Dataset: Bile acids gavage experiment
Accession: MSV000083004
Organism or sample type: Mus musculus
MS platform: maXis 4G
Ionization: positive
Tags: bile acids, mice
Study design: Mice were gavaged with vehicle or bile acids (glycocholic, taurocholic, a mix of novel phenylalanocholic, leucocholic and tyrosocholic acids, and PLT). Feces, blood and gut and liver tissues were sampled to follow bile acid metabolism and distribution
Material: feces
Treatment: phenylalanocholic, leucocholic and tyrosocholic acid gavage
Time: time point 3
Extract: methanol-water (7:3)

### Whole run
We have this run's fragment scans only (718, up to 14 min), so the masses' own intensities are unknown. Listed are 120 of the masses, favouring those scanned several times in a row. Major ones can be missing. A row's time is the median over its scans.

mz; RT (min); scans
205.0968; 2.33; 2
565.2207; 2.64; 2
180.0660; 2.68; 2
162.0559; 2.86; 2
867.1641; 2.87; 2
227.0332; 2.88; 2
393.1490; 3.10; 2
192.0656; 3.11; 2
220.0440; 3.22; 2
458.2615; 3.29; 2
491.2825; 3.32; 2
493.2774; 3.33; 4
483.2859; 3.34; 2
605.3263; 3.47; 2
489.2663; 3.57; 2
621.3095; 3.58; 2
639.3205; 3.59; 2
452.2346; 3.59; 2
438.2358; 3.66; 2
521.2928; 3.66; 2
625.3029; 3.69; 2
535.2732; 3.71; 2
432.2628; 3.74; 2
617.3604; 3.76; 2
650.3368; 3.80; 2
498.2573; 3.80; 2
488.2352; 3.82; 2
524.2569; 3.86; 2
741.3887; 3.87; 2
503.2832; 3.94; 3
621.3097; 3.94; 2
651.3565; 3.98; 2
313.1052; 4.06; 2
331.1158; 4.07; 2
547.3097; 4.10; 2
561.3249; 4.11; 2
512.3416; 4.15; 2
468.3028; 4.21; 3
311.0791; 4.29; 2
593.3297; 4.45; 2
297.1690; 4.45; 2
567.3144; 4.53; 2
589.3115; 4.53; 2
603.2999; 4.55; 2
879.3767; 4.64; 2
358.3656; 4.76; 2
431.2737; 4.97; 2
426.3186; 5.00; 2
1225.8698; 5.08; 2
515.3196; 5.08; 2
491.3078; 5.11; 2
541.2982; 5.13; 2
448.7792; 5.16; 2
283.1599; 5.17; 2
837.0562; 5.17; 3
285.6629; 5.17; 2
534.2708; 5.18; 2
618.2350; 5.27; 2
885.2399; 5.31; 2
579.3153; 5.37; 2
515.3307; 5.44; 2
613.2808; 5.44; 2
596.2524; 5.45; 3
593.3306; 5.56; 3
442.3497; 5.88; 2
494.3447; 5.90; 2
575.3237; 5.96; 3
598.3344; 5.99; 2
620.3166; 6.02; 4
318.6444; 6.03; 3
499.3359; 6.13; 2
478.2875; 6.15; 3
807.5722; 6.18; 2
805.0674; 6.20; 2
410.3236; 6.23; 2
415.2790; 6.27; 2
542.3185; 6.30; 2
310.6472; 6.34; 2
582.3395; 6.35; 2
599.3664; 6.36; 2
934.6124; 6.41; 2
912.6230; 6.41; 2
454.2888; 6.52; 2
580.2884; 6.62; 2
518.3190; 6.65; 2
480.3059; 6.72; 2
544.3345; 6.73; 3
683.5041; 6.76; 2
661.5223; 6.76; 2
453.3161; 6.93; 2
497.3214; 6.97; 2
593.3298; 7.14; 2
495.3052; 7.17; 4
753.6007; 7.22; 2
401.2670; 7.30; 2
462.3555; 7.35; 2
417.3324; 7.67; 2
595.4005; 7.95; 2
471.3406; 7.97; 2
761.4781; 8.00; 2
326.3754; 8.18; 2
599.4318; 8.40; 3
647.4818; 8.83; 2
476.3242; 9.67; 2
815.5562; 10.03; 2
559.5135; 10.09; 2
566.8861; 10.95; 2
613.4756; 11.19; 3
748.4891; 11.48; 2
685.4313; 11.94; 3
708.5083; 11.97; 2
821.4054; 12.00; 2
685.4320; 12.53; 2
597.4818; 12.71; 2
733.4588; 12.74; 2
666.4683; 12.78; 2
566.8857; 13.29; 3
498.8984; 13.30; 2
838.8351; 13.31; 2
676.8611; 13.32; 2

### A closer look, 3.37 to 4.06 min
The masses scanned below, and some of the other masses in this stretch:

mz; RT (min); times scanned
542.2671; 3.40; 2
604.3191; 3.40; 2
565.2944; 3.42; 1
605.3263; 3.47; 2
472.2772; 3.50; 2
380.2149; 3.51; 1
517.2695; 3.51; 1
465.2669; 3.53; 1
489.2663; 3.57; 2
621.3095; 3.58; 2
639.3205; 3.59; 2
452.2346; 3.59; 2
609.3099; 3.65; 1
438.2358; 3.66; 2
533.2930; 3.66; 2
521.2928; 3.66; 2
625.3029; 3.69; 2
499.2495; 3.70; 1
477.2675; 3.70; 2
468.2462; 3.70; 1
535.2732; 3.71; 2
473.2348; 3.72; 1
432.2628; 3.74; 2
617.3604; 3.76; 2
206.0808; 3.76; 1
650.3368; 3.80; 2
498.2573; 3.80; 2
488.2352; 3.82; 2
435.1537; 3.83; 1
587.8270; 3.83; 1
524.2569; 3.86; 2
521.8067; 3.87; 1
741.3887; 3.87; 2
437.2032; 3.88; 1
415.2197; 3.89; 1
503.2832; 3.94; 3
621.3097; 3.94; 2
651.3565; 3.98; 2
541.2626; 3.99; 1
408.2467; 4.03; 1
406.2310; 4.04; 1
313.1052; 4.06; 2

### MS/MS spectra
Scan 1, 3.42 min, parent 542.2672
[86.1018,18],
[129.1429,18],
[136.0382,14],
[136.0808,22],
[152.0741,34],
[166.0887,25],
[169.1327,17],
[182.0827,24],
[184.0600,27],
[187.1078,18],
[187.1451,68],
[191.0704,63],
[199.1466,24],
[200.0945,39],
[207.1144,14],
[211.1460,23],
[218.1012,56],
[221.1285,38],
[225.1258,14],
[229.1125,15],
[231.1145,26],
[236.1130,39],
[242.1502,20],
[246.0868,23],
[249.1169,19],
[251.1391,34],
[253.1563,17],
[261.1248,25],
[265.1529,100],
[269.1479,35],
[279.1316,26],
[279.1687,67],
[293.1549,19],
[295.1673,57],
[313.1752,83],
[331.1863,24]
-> Likely formula C25H39N3O10 ([M+H]+, ion C25H40N3O10+). Estimated probability 0.90.
Peak assignments:
- 169.1327 = C9H17N2O+
- 182.0827 = C9H12NO3+
- 184.0600 = C8H10NO4+
- 187.1078 = C8H15N2O3+
- 187.1451 = C9H19N2O2+
- 191.0704 = C11H11O3+
- 200.0945 = C12H12N2O+•
- 207.1144 = C11H15N2O2+
- 211.1460 = C11H19N2O2+
- 218.1012 = C9H16NO5+
- 221.1285 = C12H17N2O2+
- 225.1258 = C14H15N3+•
- 231.1145 = C13H15N2O2+
- 236.1130 = C9H18NO6+
- 242.1502 = C11H20N3O3+
- 246.0868 = C12H12N3O3+
- 249.1169 = C17H15NO+•
- 251.1391 = C13H19N2O3+
- 253.1563 = C13H21N2O3+
- 261.1248 = C14H17N2O3+
- 293.1549 = C20H21O2+
- 295.1673 = C15H23N2O4+
- 313.1752 = C15H25N2O5+
- 331.1863 = C15H27N2O6+
Possible structures for C25H39N3O10 [M+H]+ (probability):
- CC(C)CC(NC(=O)C(NCC(=O)C(O)C(O)C(O)CO)C(C)O)C(=O)NC(Cc1ccccc1)C(=O)O (in silico) 18%
- CCC(C)C(NC(=O)C(NCC(=O)C(O)C(O)C(O)CO)C(C)O)C(=O)NC(Cc1ccccc1)C(=O)O (in silico) 3%
- something else 79%

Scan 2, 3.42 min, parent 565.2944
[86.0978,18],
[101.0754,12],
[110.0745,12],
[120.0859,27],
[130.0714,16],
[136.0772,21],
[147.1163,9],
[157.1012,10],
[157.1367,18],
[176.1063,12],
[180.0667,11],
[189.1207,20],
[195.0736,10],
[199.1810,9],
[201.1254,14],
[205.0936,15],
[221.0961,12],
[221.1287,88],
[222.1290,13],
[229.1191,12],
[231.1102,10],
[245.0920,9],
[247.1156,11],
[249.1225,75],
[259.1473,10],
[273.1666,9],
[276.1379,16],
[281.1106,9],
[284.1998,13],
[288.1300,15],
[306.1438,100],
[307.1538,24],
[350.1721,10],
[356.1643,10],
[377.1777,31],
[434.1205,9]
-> Small ions: 157.1012 C12H13+, 136.0772 C8H10NO+, 86.0978 C5H12N+. No formula scored well. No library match.

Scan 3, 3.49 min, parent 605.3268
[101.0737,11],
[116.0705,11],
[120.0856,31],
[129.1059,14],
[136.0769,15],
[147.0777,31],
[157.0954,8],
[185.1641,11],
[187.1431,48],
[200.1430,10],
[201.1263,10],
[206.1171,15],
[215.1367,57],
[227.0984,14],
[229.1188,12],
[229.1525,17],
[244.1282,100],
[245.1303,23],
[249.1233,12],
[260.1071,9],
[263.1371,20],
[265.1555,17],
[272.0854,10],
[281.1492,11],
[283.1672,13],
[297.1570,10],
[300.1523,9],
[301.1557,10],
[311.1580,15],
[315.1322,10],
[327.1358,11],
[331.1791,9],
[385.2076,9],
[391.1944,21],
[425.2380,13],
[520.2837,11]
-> Likely formula C29H44N6O8 ([M+H]+, ion C29H45N6O8+). Estimated probability 0.90. Likely class: Polypeptides. This scan alone may not settle the call.
Peak assignments:
- 116.0705 = C5H10NO2+
- 136.0769 = C8H10NO+
- 147.0777 = C5H11N2O3+
- 200.1430 = C14H18N+
- 206.1171 = C12H16NO2+
- 227.0984 = C5H15N4O6+
- 249.1233 = C13H17N2O3+
- 260.1071 = C18H14NO+
- 265.1555 = C14H21N2O3+
- 272.0854 = C5H14N5O8+
- 301.1557 = C17H21N2O3+
- 391.1944 = C14H27N6O7+
- 520.2837 = C28H36N6O4+•

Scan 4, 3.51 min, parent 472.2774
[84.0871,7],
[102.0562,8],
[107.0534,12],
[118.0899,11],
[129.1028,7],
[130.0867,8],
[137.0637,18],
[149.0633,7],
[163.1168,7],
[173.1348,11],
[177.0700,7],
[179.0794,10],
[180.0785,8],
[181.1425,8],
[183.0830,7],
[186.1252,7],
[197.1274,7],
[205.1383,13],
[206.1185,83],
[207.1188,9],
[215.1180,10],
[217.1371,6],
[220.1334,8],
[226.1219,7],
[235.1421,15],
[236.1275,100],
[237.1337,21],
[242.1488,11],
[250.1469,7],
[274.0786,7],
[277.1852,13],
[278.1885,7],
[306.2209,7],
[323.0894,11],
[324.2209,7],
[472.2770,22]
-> Likely formula C26H37N3O5 ([M+H]+, ion C26H38N3O5+). Estimated probability 0.88. Likely class: Phenols. This scan alone may not settle the call.
Peak assignments:
- 102.0562 = C4H8NO2+
- 129.1028 = C6H13N2O+
- 130.0867 = C6H12NO2+
- 177.0700 = C14H9+
- 197.1274 = C10H17N2O2+
- 206.1185 = C12H16NO2+
- 215.1180 = C13H15N2O+
- 220.1334 = C13H18NO2+
- 226.1219 = C15H16NO+
- 236.1275 = C13H18NO3+
- 242.1488 = C11H20N3O3+
- 306.2209 = C22H28N+
- 472.2770 = C26H38N3O5+ precursor
Possible structures for C26H37N3O5 [M+H]+ (probability):
- COc1cc(CCC(=O)NCCCN(CCCCN)C(=O)CCc2ccc(O)cc2)ccc1O (in silico) 11%
- COc1cc(CCC(=O)N(CCCCN)CCCNC(=O)CCc2ccc(O)cc2)ccc1O (in silico) 4%
- something else 85%

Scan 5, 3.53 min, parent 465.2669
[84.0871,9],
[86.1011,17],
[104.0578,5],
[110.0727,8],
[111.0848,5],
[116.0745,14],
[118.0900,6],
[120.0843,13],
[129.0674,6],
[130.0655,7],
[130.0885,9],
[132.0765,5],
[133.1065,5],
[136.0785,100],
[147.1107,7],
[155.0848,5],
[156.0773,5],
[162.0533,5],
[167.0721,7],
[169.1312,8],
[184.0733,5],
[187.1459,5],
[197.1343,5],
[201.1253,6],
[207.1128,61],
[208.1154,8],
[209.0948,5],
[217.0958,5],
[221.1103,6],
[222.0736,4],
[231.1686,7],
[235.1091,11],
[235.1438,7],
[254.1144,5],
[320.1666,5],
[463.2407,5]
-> Tentative composition C23H37N4O6+. Some main peaks are unassigned, so the spectrum may be mixed.

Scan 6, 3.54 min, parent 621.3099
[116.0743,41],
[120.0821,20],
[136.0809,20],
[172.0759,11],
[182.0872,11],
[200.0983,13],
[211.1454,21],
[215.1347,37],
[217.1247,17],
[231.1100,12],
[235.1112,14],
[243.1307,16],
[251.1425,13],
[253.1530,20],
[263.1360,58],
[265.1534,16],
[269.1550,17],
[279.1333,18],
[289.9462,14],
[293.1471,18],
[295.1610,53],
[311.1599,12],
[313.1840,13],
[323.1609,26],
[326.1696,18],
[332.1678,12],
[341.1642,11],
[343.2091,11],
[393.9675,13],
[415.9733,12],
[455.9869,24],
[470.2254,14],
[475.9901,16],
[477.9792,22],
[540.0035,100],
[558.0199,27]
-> Tentative composition C30H45N4O10+. This ion alone may not settle the call. Estimated probability 0.69.
Peak assignments:
- 120.0821 = C8H10N+
- 172.0759 = C11H10NO+
- 211.1454 = C11H19N2O2+
- 231.1100 = C8H15N4O4+
- 235.1112 = C17H15O+
- 243.1307 = C6H19N4O6+
- 251.1425 = C18H19O+
- 263.1360 = C9H19N4O5+
- 265.1534 = C14H21N2O3+
- 269.1550 = C18H21O2+
- 279.1333 = C14H19N2O4+
- 293.1471 = C10H21N4O6+
- 295.1610 = C10H23N4O6+
- 311.1599 = C15H23N2O5+
- 323.1609 = C16H23N2O5+
- 326.1696 = C15H24N3O5+
- 332.1678 = C10H26N3O9+
- 341.1642 = C23H21N2O+
- 343.2091 = C13H31N2O8+
- 470.2254 = C22H34N2O9+•

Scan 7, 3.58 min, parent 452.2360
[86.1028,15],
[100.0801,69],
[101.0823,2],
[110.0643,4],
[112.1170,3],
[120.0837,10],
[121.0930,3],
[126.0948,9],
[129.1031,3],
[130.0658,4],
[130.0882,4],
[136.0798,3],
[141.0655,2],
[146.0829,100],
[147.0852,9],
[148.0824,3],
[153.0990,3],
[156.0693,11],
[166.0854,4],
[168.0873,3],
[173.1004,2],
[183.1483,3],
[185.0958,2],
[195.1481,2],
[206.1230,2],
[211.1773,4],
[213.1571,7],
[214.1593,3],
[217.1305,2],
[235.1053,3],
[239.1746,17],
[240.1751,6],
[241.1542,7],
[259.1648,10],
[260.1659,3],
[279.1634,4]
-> Tentative composition C22H34N3O7+. This scan alone may not settle the call. Estimated probability 0.84.
Peak assignments:
- 146.0829 = C9H10N2+•
- 156.0693 = C10H8N2+•
- 239.1746 = C13H23N2O2+
- 241.1542 = C12H21N2O3+
- 259.1648 = C12H23N2O4+

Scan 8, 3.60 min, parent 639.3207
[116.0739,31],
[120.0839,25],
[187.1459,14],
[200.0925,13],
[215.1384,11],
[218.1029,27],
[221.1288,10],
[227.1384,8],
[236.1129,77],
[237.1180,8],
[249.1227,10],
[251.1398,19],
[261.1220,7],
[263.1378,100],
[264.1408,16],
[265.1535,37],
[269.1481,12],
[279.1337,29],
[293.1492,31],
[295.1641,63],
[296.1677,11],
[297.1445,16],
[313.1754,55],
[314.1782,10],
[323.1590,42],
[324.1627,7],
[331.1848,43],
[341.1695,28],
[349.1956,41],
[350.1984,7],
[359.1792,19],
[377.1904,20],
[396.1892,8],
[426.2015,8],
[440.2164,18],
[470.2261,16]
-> Tentative composition C30H47N4O11+. Estimated probability 0.64.
Peak assignments:
- 200.0925 = C9H14NO4+
- 215.1384 = C10H19N2O3+
- 218.1029 = C9H16NO5+
- 221.1288 = C12H17N2O2+
- 227.1384 = C11H19N2O3+
- 236.1129 = C9H18NO6+
- 249.1227 = C13H17N2O3+
- 251.1398 = C13H19N2O3+
- 261.1220 = C14H17N2O3+
- 263.1378 = C14H19N2O3+
- 265.1535 = C14H21N2O3+
- 279.1337 = C14H19N2O4+
- 293.1492 = C15H21N2O4+
- 295.1641 = C15H23N2O4+
- 297.1445 = C14H21N2O5+
- 313.1754 = C15H25N2O5+
Possible structures for C30H46N4O11 [M+H]+ (probability):
- CC(C)CC(NC(=O)C(NCC(=O)C(O)C(O)C(O)CO)C(C)O)C(=O)NC(Cc1ccccc1)C(=O)N1CCCC1C(=O)O (in silico) 14%
- something else 86%

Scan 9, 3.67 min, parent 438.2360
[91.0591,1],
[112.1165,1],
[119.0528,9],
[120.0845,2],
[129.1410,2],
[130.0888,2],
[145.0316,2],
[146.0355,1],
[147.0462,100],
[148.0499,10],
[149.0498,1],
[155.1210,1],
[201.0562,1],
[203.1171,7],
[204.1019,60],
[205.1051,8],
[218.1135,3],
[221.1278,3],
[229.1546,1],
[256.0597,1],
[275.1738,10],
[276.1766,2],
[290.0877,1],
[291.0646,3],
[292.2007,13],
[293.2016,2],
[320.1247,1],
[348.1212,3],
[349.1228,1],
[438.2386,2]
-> Likely Dicoumaroyl Spermidine, O=C(C=Cc1ccc(O)cc1)NCCCCNCCCNC(=O)C=Cc1ccc(O)cc1 (C25H31N3O4, [M+H]+). Some main peaks are unassigned, so the spectrum may be mixed.

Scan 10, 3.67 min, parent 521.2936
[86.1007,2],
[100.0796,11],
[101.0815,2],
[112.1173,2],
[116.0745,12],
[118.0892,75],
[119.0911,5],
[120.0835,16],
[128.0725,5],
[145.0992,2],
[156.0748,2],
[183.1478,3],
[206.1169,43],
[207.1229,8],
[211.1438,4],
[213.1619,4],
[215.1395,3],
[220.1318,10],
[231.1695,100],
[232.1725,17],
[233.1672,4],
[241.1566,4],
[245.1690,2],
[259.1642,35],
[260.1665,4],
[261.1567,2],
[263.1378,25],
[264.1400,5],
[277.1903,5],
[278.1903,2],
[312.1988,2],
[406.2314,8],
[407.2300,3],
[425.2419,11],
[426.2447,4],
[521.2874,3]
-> Likely formula C26H40N4O7 ([M+H]+, ion C26H41N4O7+). Estimated probability 0.91. Likely class: Carboxylic acids and derivatives. This scan alone may not settle the call.
Peak assignments:
- 206.1169 = C12H16NO2+
- 211.1438 = C11H19N2O2+
- 231.1695 = C11H23N2O3+
- 259.1642 = C12H23N2O4+
- 263.1378 = C14H19N2O3+
- 277.1903 = C16H25N2O2+
- 406.2314 = C21H32N3O5+

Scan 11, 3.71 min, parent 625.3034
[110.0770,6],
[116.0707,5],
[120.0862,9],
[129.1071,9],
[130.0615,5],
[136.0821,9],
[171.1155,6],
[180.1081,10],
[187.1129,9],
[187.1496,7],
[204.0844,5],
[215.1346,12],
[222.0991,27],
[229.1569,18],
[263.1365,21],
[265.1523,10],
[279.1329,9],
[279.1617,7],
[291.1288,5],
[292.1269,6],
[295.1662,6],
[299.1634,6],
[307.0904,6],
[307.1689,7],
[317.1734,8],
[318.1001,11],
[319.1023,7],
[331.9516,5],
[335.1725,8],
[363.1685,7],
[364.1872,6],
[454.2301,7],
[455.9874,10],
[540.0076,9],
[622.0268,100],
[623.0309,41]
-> Tentative composition C29H45N4O11+. This scan alone may not settle the call. Some main peaks are unassigned, so the spectrum may be mixed.

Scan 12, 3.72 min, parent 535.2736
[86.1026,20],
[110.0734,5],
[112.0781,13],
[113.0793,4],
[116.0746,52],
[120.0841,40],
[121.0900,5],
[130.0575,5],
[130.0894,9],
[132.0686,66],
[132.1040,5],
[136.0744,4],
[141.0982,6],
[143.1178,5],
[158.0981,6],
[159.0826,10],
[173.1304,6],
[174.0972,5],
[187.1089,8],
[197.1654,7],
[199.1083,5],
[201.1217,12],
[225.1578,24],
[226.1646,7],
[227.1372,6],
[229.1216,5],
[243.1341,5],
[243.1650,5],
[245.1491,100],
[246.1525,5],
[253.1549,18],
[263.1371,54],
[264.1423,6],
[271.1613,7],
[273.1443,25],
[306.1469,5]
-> Likely formula C26H38N4O8 ([M+H]+, ion C26H39N4O8+). Estimated probability 0.90. Likely class: Polypeptides.
Peak assignments:
- 132.0686 = C8H8N2+•
- 143.1178 = C7H15N2O+
- 187.1089 = C8H15N2O3+
- 197.1654 = C11H21N2O+
- 199.1083 = C9H15N2O3+
- 225.1578 = C7H21N4O4+
- 229.1216 = C15H17O2+
- 243.1341 = C11H19N2O4+
- 245.1491 = C11H21N2O4+
- 253.1549 = C13H21N2O3+
- 271.1613 = C8H23N4O6+
- 273.1443 = C12H21N2O5+

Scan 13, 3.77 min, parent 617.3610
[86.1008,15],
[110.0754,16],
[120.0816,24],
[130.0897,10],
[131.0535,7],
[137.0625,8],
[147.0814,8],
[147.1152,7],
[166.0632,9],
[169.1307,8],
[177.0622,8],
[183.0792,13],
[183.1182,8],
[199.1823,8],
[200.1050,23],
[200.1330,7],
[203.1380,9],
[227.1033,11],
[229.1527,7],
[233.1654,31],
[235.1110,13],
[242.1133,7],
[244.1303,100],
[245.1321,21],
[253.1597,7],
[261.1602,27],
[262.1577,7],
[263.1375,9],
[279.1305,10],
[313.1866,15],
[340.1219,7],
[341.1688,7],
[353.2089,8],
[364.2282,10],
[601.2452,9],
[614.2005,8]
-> Likely formula C31H48N6O7 ([M+H]+, ion C31H49N6O7+). Estimated probability 0.92. Likely class: Polypeptides. This scan alone may not settle the call.
Peak assignments:
- 120.0816 = C8H10N+
- 147.0814 = C10H11O+
- 177.0622 = C4H9N4O4+
- 183.0792 = C11H9N3+•
- 183.1182 = C14H15+
- 199.1823 = C11H23N2O+
- 233.1654 = C14H21N2O+
- 242.1133 = C10H16N3O4+
- 244.1303 = C10H18N3O4+
- 253.1597 = C18H21O+
- 261.1602 = C15H21N2O2+
- 262.1577 = C19H20N+
- 279.1305 = C9H19N4O6+
- 313.1866 = C14H25N4O4+
- 341.1688 = C16H25N2O6+
- 364.2282 = C24H30NO2+

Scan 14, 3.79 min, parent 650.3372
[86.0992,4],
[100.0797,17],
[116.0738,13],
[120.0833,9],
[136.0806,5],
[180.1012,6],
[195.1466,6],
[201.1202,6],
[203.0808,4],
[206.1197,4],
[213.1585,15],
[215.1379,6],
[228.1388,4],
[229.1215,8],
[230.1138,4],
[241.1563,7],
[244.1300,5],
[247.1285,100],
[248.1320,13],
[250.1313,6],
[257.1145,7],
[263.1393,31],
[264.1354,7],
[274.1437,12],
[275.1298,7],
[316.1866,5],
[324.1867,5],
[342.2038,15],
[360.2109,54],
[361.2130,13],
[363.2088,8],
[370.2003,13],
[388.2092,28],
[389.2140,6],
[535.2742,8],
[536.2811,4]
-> Likely formula C31H47N5O10 ([M+H]+, ion C31H48N5O10+). Estimated probability 0.79. Likely class: Carboxylic acids and derivatives.
Peak assignments:
- 180.1012 = C10H14NO2+
- 195.1466 = C6H19N4O3+
- 203.0808 = C11H11N2O2+
- 228.1388 = C15H18NO+
- 230.1138 = C9H16N3O4+
- 241.1563 = C12H21N2O3+
- 244.1300 = C10H18N3O4+
- 247.1285 = C10H19N2O5+
- 250.1313 = C11H16N5O2+
- 257.1145 = C11H17N2O5+
- 263.1393 = C14H19N2O3+
- 264.1354 = C13H18N3O3+
- 274.1437 = C16H20NO3+
- 316.1866 = C14H26N3O5+
- 324.1867 = C11H26N5O6+
- 342.2038 = C16H28N3O5+
- 388.2092 = C17H30N3O7+
- 535.2742 = C26H39N4O8+

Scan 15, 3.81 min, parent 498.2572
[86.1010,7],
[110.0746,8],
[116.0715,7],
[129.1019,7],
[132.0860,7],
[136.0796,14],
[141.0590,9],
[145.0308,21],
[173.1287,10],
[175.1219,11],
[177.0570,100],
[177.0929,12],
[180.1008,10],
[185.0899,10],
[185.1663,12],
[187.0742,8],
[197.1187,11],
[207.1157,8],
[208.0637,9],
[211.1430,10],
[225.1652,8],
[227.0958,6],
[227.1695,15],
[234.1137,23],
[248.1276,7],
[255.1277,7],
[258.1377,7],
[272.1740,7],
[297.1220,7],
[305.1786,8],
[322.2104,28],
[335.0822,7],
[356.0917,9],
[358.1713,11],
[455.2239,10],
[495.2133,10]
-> [M+H]+ of C27H35N3O6; best candidate, uncertain: Di-feruloyl-spermidine, COc1cc(C=CC(=O)NCCCCNCCCNC(=O)C=Cc2ccc(O)c(OC)c2)ccc1O. Estimated probability 0.55.
Peak assignments:
- 116.0715 = C5H10NO2+
- 129.1019 = C6H13N2O+
- 173.1287 = C8H17N2O2+
- 175.1219 = C11H15N2+
- 177.0570 = C13H7N+•
- 180.1008 = C10H14NO2+
- 185.1663 = C10H21N2O+
- 197.1187 = C11H17O3+
- 207.1157 = C16H15+
- 211.1430 = C11H19N2O2+
- 225.1652 = C17H21+
- 234.1137 = C13H16NO3+
- 248.1276 = C14H18NO3+
- 297.1220 = C17H17N2O3+
Possible structures for C27H35N3O6 [M+H]+ (probability):
- Di-feruloyl-spermidine, COc1cc(C=CC(=O)NCCCCNCCCNC(=O)C=Cc2ccc(O)c(OC)c2)ccc1O 55%
- COc1cc(C=CC(=O)NCCCCN(CCCN)C(=O)C=Cc2ccc(O)c(OC)c2)ccc1O 17%
- COc1cc(C=CC(=O)NCCCN(CCCCN)C(=O)C=Cc2ccc(O)c(OC)c2)ccc1O 8%
- COc1cc(C=CC(=O)N(CCCCNCCCN)C(=O)C=Cc2ccc(O)c(OC)c2)ccc1O 4%
- something else 16%

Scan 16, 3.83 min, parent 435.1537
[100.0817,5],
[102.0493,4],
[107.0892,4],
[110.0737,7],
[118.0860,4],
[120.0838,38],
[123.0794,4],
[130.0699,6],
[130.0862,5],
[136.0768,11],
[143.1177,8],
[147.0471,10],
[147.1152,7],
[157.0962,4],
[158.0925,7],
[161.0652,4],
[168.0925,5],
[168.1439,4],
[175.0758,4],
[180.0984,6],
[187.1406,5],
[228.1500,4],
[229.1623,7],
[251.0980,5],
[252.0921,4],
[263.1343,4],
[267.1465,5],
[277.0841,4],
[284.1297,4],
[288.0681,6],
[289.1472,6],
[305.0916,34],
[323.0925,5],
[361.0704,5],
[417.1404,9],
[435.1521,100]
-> Small ions: 136.0768 C8H10NO+, 118.0860 C5H12NO2+. Formula candidates: C19H28N2NaO6S+ 0.08. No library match.

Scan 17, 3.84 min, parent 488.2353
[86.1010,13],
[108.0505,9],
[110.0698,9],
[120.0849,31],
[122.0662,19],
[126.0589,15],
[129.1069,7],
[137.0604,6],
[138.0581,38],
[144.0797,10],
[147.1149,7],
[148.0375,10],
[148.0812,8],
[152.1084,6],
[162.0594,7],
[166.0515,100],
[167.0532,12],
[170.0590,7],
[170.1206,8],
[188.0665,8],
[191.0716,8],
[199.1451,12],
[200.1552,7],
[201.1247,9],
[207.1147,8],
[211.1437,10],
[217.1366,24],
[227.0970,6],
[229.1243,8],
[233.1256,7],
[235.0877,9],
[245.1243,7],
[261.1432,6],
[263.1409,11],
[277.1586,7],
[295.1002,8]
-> Small ions: 152.1084 C9H14NO+. No formula scored well. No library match.

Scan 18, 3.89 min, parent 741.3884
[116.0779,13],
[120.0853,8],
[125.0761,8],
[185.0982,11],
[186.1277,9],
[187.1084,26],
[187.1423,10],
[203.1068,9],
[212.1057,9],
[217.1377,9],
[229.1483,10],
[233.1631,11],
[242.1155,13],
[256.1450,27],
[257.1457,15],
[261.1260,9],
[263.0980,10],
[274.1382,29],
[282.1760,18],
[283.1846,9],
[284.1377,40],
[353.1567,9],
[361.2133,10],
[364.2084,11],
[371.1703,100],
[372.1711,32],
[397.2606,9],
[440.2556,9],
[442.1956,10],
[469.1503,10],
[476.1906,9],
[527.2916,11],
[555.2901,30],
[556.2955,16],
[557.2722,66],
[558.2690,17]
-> Likely formula C36H52N8O9 ([M+H]+, ion C36H53N8O9+). Estimated probability 0.89. Likely class: Polypeptides.
Peak assignments:
- 186.1277 = C13H16N+
- 187.1084 = C8H15N2O3+
- 203.1068 = C13H15O2+
- 256.1450 = C15H18N3O+
- 263.0980 = C8H15N4O6+

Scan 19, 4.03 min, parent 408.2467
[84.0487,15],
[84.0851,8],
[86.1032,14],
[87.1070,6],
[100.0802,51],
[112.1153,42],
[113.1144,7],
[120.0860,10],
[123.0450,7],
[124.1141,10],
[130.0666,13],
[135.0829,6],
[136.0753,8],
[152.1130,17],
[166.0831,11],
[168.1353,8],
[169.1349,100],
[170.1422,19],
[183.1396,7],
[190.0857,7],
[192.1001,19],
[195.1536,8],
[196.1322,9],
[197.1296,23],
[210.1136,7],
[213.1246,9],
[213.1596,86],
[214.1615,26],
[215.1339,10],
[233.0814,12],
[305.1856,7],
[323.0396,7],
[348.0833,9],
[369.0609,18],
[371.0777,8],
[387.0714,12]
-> Small ions: 169.1349 C9H17N2O+, 130.0666 C9H8N+, 123.0450 C7H7O2+. No formula scored well. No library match.

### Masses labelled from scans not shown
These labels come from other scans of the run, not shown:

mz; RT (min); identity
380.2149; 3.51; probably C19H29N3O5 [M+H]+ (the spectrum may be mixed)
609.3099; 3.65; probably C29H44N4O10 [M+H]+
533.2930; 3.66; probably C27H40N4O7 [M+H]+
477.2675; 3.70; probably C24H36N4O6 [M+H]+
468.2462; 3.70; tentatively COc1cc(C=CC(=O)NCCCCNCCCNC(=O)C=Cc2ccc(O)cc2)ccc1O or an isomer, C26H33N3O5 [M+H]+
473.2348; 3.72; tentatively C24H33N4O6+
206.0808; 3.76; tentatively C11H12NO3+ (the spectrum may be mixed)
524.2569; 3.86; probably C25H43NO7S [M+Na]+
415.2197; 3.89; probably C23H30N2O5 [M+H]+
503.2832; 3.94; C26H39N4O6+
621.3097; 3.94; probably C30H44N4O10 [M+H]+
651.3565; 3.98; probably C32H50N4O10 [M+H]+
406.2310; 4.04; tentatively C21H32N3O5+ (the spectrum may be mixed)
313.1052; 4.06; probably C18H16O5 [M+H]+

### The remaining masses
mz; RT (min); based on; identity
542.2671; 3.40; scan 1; probably C25H39N3O10 [M+H]+
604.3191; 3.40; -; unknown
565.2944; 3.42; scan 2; unknown
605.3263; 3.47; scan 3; probably C29H44N6O8 [M+H]+
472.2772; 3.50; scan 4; probably C26H37N3O5 [M+H]+
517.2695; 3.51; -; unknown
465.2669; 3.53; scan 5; tentatively C23H37N4O6+ (the spectrum may be mixed)
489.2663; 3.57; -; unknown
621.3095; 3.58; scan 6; tentatively C30H45N4O10+
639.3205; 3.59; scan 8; tentatively C30H47N4O11+
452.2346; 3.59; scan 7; tentatively C22H34N3O7+
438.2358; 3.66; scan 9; likely Dicoumaroyl Spermidine, C25H31N3O4 [M+H]+ (the spectrum may be mixed)
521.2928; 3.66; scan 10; probably C26H40N4O7 [M+H]+
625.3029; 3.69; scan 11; tentatively C29H45N4O11+ (the spectrum may be mixed)
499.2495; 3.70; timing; probably [M+Na]+ of the molecule that gives 477.2675 (C24H36N4O6)
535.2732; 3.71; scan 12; probably C26H38N4O8 [M+H]+
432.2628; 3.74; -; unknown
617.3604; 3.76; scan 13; probably C31H48N6O7 [M+H]+
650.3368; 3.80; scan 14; probably C31H47N5O10 [M+H]+
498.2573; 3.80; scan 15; tentatively Di-feruloyl-spermidine, C27H35N3O6 [M+H]+
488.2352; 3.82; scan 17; unknown
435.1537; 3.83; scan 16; unknown
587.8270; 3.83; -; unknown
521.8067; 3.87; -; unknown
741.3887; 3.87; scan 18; probably C36H52N8O9 [M+H]+
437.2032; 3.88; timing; probably [M+Na]+ of the molecule that gives 415.2197 (C23H30N2O5)
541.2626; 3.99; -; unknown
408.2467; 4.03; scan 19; unknown

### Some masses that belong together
- At 3.70 min, 2 masses probably come from one molecule, C24H36N4O6: 477.2675 [M+H]+ and 499.2495 [M+Na]+.
- At 3.89 min, 2 masses probably come from one molecule, C23H30N2O5: 415.2197 [M+H]+ and 437.2032 [M+Na]+.